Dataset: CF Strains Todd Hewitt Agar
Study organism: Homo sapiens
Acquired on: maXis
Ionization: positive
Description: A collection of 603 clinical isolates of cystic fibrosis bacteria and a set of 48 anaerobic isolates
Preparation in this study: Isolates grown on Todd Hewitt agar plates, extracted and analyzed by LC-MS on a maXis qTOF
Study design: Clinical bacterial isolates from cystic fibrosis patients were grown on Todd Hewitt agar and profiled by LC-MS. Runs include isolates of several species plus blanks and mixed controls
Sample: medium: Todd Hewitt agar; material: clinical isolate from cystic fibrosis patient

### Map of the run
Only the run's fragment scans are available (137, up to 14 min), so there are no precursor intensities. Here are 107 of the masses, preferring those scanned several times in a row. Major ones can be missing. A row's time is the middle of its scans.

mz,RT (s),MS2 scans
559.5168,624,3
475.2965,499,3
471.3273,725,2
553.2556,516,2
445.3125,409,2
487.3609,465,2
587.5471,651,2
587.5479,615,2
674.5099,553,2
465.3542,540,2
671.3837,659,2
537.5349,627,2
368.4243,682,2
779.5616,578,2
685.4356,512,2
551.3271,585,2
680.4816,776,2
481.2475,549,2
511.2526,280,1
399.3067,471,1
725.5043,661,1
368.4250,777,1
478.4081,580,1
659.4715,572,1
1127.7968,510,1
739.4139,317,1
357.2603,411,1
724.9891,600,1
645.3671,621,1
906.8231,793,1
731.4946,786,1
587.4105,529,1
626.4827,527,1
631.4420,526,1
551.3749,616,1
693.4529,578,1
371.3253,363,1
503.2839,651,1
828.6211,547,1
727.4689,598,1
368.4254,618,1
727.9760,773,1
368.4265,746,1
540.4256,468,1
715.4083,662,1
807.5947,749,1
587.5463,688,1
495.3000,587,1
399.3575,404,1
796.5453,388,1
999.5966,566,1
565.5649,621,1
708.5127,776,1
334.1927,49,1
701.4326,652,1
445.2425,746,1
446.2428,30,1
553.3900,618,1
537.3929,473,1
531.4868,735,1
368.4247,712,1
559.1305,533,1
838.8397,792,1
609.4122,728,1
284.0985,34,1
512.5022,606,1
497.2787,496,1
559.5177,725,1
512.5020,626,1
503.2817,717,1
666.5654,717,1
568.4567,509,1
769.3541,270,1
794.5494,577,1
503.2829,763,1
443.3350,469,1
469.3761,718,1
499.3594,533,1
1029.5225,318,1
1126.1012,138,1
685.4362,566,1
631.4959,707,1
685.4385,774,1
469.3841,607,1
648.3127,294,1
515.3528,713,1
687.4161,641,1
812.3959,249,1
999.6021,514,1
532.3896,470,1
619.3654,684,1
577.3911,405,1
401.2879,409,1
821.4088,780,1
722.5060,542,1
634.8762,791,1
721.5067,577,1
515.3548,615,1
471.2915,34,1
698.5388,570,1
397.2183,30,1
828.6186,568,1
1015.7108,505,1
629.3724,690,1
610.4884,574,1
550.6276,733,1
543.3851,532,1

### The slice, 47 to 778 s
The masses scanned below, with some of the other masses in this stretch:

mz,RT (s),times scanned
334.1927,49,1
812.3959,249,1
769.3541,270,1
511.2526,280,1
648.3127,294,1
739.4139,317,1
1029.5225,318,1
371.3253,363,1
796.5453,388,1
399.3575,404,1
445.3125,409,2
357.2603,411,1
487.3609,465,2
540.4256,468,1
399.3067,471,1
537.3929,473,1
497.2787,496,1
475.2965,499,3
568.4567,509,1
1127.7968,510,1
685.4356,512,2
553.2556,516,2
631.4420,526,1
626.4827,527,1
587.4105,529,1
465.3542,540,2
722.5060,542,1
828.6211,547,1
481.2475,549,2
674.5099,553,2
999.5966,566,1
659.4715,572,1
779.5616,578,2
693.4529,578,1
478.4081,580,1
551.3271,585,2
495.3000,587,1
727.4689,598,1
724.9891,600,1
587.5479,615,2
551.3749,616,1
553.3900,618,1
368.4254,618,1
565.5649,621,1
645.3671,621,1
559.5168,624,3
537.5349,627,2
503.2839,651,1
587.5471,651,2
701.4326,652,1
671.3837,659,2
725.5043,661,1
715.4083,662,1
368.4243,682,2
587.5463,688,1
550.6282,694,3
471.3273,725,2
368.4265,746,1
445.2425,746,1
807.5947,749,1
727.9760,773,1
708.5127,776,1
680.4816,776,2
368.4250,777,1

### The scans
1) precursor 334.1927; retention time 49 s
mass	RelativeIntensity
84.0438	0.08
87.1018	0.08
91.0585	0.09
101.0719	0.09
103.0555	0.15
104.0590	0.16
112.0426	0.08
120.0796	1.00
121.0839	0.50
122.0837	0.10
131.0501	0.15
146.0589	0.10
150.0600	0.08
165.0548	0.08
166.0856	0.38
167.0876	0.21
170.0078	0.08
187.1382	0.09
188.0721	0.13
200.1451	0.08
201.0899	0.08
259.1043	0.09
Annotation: Low-mass fragments fit 101.0719 C4H9N2O+, 84.0438 C4H6NO+.

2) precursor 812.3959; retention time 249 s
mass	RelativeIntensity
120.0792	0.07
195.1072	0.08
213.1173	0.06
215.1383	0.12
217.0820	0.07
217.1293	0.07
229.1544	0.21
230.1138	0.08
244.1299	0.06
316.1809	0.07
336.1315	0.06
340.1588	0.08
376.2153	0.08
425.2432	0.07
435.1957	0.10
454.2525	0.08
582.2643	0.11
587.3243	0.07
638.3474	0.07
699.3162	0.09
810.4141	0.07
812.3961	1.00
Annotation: Best ion formula, uncertain: C41H55N7NaO9+. This ion alone may not settle the call.

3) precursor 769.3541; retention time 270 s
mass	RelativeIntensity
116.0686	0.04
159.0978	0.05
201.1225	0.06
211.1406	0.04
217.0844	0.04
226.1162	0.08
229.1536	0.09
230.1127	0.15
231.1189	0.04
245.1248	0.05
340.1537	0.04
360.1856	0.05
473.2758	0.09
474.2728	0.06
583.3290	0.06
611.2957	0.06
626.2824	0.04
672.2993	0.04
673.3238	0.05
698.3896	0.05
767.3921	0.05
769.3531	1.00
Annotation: C39H50N6NaO9+; most likely C39H50N6O9 as [M+Na]+. No structure assigned. This ion alone may not settle the call.

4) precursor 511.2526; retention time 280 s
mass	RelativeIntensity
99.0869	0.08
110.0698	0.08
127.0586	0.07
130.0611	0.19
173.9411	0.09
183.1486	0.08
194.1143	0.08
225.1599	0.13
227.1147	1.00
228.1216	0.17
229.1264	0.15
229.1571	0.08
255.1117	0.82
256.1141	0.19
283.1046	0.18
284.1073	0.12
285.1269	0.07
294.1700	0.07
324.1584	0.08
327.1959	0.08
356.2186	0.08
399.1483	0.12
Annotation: C27H35N4O6+; most likely C27H34N4O6 as [M+H]+. No structure assigned. This scan alone may not settle the call.

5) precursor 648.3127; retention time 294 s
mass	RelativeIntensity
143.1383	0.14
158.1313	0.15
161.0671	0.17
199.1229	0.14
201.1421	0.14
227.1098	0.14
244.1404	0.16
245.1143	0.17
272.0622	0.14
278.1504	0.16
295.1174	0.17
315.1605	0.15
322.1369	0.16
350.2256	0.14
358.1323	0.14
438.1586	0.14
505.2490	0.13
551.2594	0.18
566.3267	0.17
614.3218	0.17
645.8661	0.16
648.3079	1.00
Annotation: Best ion formula, uncertain: C31H43N7NaO7+. This ion alone may not settle the call.

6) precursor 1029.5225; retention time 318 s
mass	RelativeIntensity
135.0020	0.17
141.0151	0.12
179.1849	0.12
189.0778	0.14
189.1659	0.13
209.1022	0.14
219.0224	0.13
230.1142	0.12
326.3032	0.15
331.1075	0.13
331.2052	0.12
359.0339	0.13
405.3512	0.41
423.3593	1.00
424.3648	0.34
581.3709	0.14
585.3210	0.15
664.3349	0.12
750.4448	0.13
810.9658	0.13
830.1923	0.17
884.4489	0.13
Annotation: Tentatively 3-(4'O-Malonyl)Rha(1-2)Gal(1-2)GluA-Soyasaponenol B( NMR), CC1OC(OC2C(OC3C(OC4CCC5(C)C(CCC6(C)C5CC=C5C7CC(C)(C)CC(O)C7(C)CCC56C)C4(C)CO)OC(C(=O)O)C(O)C3O)OC(CO)C(O)C2O)C(O)C(O)C1OC(=O)CC(=O)O or a related isomer (C51H80O21, [M+H]+).
Ranked candidates for C51H80O21 [M+H]+: 3-(4'O-Malonyl)Rha(1-2)Gal(1-2)GluA-Soyasaponenol B( NMR), CC1OC(OC2C(OC3C(OC4CCC5(C)C(CCC6(C)C5CC=C5C7CC(C)(C)CC(O)C7(C)CCC56C)C4(C)CO)OC(C(=O)O)C(O)C3O)OC(CO)C(O)C2O)C(O)C(O)C1OC(=O)CC(=O)O 0.43; Pisumsaponin I, CC1OC(OC2C(OC3C(OC4CCC5(C)C(CCC6(C)C5CC=C5C7CC(C)(C)CC(OC(=O)CC(=O)O)C7(C)CCC56C)C4(C)CO)OC(C(=O)O)C(O)C3O)OC(CO)C(O)C2O)C(O)C(O)C1O 0.18; something else 0.39

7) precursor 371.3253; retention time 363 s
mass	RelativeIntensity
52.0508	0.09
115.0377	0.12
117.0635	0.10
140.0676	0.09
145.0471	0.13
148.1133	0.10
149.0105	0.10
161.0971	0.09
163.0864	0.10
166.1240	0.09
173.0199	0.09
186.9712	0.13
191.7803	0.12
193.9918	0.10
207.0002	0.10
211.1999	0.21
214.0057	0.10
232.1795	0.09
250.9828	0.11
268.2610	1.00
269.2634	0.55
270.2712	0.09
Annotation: Composition C21H43N2O3+; not identified further. This scan alone may not settle the call.

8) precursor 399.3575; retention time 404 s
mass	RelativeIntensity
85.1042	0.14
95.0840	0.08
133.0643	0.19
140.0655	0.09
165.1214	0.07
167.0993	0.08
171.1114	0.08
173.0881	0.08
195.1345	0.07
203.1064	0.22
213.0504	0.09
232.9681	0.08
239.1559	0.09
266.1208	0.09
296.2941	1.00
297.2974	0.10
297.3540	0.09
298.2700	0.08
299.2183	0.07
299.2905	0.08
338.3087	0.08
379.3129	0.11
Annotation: Peaks explained: 296.2941 C19H38NO+, 133.0643 C9H9O+. C23H47N2O3+; most likely C23H46N2O3 as [M+H]+. No structure assigned.
Ranked candidates for C23H46N2O3 [M+H]+: pendecamaine, CCCCCCCCCCCCCCCC(=O)NCCC[N+](C)(C)CC(=O)[O-] 0.49; something else 0.51

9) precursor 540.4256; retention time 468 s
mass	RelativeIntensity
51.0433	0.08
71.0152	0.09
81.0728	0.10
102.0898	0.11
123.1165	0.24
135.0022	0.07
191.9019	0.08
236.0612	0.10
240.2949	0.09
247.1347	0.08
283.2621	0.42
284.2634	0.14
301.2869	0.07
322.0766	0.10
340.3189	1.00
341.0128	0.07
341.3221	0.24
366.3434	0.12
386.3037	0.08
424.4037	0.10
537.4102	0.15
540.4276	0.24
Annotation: Best ion formula, uncertain: C31H58NO6+.

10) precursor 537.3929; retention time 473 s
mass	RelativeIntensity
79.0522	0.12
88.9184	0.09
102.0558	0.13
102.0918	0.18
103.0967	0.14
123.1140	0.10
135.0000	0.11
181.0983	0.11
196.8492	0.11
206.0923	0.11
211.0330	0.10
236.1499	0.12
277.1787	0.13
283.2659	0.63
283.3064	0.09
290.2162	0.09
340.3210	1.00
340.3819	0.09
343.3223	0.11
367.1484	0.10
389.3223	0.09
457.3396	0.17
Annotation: Low-mass fragments fit 103.0967 C3H11N4+, 102.0918 C5H12NO+, 102.0558 C4H8NO2+.

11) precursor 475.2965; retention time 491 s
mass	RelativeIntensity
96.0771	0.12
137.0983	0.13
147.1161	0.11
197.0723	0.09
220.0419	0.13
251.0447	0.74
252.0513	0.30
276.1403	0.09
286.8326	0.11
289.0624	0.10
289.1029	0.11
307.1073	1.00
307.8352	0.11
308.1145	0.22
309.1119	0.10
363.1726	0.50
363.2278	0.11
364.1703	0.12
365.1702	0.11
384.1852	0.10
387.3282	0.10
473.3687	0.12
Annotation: Assigned ions: 307.1073 C16H20O4P+, 251.0447 C12H12O4P+. C28H44O4P+; most likely C28H43O4P as [M+H]+. No structure assigned. Class: Organic phosphoric acids and derivatives.
Ranked candidates for C28H43O4P [M+H]+: CC(C)(C)CC(C)(C)c1ccc(OP(=O)(O)Oc2ccc(C(C)(C)CC(C)(C)C)cc2)cc1 0.20; bis(2,4-ditert-butylphenyl) hydrogen phosphate, CC(C)(C)c1ccc(OP(=O)(O)Oc2ccc(C(C)(C)C)cc2C(C)(C)C)c(C(C)(C)C)c1 0.07; bis(4-octylphenyl) hydrogen phosphate, CCCCCCCCc1ccc(OP(=O)(O)Oc2ccc(CCCCCCCC)cc2)cc1 0.06; 2-hexyldecyl diphenyl phosphate, CCCCCCCCC(CCCCCC)COP(=O)(Oc1ccccc1)Oc1ccccc1 0.03; something else 0.64

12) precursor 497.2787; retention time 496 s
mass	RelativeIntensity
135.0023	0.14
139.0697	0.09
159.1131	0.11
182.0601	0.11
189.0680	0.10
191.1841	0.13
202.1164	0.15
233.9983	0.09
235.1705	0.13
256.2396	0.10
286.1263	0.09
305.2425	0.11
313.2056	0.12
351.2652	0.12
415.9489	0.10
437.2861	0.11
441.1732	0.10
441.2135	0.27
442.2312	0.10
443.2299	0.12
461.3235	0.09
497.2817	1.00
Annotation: Elutes with scan 11, and together they fit one molecule, C28H43O4P, as [M+H]+ there and [M+Na]+ here. So this ion is probably C28H43NaO4P+.

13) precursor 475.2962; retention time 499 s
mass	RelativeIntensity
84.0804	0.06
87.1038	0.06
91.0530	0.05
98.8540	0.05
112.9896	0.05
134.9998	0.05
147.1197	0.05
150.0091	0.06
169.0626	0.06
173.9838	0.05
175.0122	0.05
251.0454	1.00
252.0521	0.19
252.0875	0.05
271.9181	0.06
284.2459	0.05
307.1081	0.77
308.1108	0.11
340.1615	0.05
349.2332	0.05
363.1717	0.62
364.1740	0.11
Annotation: Tentatively bis(2,4-ditert-butylphenyl) hydrogen phosphate, CC(C)(C)c1ccc(OP(=O)(O)Oc2ccc(C(C)(C)C)cc2C(C)(C)C)c(C(C)(C)C)c1 (C28H43O4P, [M+H]+). Class: Organic phosphoric acids and derivatives.
Ranked candidates for C28H43O4P [M+H]+: bis(2,4-ditert-butylphenyl) hydrogen phosphate, CC(C)(C)c1ccc(OP(=O)(O)Oc2ccc(C(C)(C)C)cc2C(C)(C)C)c(C(C)(C)C)c1 0.67; something else 0.33

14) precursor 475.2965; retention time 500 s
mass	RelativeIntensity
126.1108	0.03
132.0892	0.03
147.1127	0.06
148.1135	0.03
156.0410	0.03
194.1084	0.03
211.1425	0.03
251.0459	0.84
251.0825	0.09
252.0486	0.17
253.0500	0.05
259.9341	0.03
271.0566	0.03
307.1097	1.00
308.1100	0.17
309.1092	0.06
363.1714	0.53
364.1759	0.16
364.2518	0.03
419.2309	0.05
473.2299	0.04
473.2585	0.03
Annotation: Tentatively bis(2,4-ditert-butylphenyl) hydrogen phosphate, CC(C)(C)c1ccc(OP(=O)(O)Oc2ccc(C(C)(C)C)cc2C(C)(C)C)c(C(C)(C)C)c1 (C28H43O4P, [M+H]+). Class: Organic phosphoric acids and derivatives.
Ranked candidates for C28H43O4P [M+H]+: bis(2,4-ditert-butylphenyl) hydrogen phosphate, CC(C)(C)c1ccc(OP(=O)(O)Oc2ccc(C(C)(C)C)cc2C(C)(C)C)c(C(C)(C)C)c1 0.69; something else 0.31

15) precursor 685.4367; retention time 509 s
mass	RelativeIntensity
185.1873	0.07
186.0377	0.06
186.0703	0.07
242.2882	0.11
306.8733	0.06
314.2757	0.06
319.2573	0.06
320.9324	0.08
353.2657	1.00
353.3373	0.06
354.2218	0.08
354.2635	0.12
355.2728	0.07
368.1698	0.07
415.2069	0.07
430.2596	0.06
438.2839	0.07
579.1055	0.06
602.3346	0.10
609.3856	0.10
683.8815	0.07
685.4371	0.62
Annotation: Best ion formula, uncertain: C42H63NaO4P+. This ion alone may not settle the call.

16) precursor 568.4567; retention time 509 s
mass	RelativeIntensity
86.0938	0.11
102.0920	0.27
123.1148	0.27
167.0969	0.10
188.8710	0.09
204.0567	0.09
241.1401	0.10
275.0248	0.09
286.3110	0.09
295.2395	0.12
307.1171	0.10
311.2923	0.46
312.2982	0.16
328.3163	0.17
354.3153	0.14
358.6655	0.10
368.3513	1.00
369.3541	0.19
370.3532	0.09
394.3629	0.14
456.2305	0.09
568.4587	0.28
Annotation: Best ion formula, uncertain: C33H62NO6+.

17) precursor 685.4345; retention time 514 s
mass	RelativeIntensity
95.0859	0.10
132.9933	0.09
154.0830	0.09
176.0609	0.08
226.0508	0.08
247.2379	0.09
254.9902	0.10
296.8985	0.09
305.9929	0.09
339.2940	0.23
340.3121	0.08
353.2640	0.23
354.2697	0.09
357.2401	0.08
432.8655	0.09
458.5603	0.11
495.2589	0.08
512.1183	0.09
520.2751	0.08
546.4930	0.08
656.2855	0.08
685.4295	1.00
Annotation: Composition C42H63NaO4P+; not identified further. This ion alone may not settle the call.

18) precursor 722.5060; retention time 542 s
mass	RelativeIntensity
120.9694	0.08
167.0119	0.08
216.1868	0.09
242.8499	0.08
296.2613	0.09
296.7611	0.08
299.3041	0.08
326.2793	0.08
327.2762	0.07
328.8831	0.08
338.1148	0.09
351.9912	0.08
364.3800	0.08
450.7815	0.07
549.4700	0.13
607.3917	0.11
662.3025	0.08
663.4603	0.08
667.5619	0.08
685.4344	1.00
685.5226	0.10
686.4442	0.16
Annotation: Best ion formula, uncertain: C39H74NNaO7P+. This ion alone may not settle the call. Some main peaks are unassigned, so the spectrum may be mixed.

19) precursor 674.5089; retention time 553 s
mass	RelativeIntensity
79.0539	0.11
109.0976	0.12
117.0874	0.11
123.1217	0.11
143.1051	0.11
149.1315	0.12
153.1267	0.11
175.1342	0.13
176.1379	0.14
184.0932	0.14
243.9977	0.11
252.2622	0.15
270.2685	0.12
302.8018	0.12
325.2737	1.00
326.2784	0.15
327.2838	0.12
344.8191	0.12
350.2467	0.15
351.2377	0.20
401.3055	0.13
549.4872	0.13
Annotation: Best ion formula, uncertain: C37H73NO7P+. This scan alone may not settle the call.

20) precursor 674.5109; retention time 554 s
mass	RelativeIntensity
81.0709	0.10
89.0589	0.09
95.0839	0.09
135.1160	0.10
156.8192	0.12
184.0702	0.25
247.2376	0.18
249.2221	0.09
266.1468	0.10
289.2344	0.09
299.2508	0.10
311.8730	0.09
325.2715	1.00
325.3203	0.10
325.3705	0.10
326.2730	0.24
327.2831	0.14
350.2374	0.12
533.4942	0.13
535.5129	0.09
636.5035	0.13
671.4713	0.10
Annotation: Mass differences fit C2H8NO4P to 533.4942. Assigned ions: 533.4942 C35H65O3+, 325.2715 C20H37O3+, 81.0709 C6H9+. Best ion formula, uncertain: C37H73NO7P+.

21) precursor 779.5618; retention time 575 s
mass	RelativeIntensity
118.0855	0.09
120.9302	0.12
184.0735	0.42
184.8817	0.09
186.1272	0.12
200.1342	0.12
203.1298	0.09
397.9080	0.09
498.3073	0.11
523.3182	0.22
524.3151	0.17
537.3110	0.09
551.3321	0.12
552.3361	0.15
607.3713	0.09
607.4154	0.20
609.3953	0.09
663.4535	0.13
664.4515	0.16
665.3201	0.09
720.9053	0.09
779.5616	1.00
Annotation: Low-mass fragments fit 118.0855 C5H12NO2+.

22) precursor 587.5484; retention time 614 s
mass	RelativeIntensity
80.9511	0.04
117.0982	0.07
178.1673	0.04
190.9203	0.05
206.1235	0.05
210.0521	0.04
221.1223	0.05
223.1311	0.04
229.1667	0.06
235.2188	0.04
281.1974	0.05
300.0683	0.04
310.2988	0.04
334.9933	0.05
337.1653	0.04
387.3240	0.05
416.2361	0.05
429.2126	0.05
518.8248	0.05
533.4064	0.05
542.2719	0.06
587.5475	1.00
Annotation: Best ion formula, uncertain: C36H72N2NaO2+. This ion alone may not settle the call.

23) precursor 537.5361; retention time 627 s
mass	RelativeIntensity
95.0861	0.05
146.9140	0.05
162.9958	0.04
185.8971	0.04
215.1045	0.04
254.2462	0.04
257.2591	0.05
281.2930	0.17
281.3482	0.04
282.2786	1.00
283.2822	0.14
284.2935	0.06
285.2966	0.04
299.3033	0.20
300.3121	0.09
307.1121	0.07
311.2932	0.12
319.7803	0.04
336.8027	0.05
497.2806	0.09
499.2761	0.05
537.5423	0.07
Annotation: Peaks explained: 299.3033 C18H39N2O+, 282.2786 C18H36NO+, 281.2930 C18H37N2+. Best ion formula, uncertain: C34H69N2O2+.
Ranked candidates for C34H68N2O2 [M+H]+: N-[2-(hexadecanoylamino)ethyl]hexadecanamide, CCCCCCCCCCCCCCCC(=O)NCCNC(=O)CCCCCCCCCCCCCCC 0.20; 2-hexyl-N-[2-(2-hexyldecanoylamino)ethyl]decanamide, CCCCCCCCC(CCCCCC)C(=O)NCCNC(=O)C(CCCCCC)CCCCCCCC 0.03; something else 0.77

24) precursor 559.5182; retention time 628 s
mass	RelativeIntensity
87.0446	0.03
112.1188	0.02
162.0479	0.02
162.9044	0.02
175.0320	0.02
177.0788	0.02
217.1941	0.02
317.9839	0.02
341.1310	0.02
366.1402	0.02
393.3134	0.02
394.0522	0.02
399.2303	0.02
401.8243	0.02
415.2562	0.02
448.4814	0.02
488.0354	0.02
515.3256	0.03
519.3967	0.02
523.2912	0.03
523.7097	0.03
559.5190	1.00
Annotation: Best ion formula, uncertain: C34H68N2NaO2+. This ion alone may not settle the call.

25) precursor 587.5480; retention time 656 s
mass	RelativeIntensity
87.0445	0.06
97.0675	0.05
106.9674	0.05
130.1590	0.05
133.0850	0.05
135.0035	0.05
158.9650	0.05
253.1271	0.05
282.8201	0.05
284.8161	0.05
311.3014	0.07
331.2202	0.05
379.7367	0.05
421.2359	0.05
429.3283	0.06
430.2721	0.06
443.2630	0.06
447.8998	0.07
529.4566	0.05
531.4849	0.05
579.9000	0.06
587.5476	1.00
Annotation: Mass differences fit C4H8 to 531.4849. Best ion formula, uncertain: C36H72N2NaO2+. This ion alone may not settle the call.

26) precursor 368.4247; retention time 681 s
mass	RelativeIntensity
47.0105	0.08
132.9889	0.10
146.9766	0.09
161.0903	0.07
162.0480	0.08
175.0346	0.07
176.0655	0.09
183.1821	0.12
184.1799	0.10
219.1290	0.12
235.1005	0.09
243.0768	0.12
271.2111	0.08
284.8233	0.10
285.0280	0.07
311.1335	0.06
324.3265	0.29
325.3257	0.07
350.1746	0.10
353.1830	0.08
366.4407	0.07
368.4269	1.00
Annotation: Best ion formula, uncertain: C25H54N+. This scan alone may not settle the call.

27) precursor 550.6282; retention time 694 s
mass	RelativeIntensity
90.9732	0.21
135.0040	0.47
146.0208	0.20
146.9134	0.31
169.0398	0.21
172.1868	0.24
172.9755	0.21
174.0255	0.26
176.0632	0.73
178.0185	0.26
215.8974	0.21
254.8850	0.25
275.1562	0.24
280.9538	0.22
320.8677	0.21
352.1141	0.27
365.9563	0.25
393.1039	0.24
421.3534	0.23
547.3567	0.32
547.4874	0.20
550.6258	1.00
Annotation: Best ion formula, uncertain: C38H80N+. Some main peaks are unassigned, so the spectrum may be mixed.

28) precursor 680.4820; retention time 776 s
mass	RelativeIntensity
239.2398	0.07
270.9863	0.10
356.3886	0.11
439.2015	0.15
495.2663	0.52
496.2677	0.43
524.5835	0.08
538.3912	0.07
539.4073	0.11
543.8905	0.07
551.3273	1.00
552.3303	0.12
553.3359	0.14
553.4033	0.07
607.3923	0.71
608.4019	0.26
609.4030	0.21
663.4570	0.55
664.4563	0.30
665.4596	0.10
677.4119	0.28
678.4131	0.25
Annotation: Mass differences fit NH3 to 663.4570. Likely Tris(2,4-di-tert-butylphenyl)phosphate, CC(C)(C)c1ccc(OP(=O)(Oc2ccc(C(C)(C)C)cc2C(C)(C)C)Oc2ccc(C(C)(C)C)cc2C(C)(C)C)c(C(C)(C)C)c1 or a close isomer (C42H63O4P, [M+NH4]+). Class: Organic phosphoric acids and derivatives.
Ranked candidates for C42H63O4P [M+NH4]+: Tris(2,4-di-tert-butylphenyl)phosphate, CC(C)(C)c1ccc(OP(=O)(Oc2ccc(C(C)(C)C)cc2C(C)(C)C)Oc2ccc(C(C)(C)C)cc2C(C)(C)C)c(C(C)(C)C)c1 0.41; something else 0.59

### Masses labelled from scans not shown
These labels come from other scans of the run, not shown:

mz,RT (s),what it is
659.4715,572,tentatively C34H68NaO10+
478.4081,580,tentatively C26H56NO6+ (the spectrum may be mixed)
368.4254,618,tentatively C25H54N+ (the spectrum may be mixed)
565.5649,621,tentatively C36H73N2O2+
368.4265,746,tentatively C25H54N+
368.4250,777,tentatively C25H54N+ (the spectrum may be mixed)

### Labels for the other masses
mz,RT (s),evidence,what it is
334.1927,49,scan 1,no label
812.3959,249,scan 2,tentatively C41H55N7NaO9+
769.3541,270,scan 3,probably C39H50N6O9 [M+Na]+
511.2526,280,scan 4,probably C27H34N4O6 [M+H]+
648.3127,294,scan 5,tentatively C31H43N7NaO7+
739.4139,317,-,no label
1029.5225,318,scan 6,"tentatively 3-(4'O-Malonyl)Rha(1-2)Gal(1-2)GluA-Soyasaponenol B( NMR) or an isomer, C51H80O21 [M+H]+"
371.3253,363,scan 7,probably C21H43N2O3+
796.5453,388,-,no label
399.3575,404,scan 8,probably C23H46N2O3 [M+H]+
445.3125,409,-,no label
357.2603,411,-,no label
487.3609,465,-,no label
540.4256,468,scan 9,tentatively C31H58NO6+
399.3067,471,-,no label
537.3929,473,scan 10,no label
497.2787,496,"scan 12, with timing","probably [M+Na]+ of the molecule that gives 475.2965 (C28H43O4P), usually a lab contaminant"
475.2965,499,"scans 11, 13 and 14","tentatively bis(2,4-ditert-butylphenyl) hydrogen phosphate, C28H43O4P [M+H]+, usually a lab contaminant"
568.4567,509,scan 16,tentatively C33H62NO6+
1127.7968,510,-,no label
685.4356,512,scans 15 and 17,tentatively C42H63NaO4P+
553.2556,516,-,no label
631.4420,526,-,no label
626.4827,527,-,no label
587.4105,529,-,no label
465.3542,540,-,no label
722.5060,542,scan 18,tentatively C39H74NNaO7P+ (the spectrum may be mixed)
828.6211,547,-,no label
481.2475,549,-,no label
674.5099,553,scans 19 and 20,tentatively C37H73NO7P+
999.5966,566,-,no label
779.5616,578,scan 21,no label
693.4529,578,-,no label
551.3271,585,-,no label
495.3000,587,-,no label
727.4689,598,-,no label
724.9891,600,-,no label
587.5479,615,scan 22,tentatively C36H72N2NaO2+
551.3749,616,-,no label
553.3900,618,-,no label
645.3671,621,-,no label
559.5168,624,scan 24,tentatively C34H68N2NaO2+
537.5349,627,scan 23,tentatively C34H69N2O2+
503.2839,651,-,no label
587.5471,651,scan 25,tentatively C36H72N2NaO2+
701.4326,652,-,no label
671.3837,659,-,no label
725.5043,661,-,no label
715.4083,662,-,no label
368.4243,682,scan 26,tentatively C25H54N+
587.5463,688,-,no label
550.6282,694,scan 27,tentatively C38H80N+ (the spectrum may be mixed)
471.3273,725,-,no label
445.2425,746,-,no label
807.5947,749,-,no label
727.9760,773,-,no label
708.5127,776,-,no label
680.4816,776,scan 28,"likely Tris(2,4-di-tert-butylphenyl)phosphate or an isomer, C42H63O4P [M+NH4]+, usually a lab contaminant"

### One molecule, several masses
- At 499 s, 2 masses probably come from one molecule, tentatively bis(2,4-ditert-butylphenyl) hydrogen phosphate (C28H43O4P), usually a lab contaminant: 475.2965 [M+H]+ and 497.2787 [M+Na]+.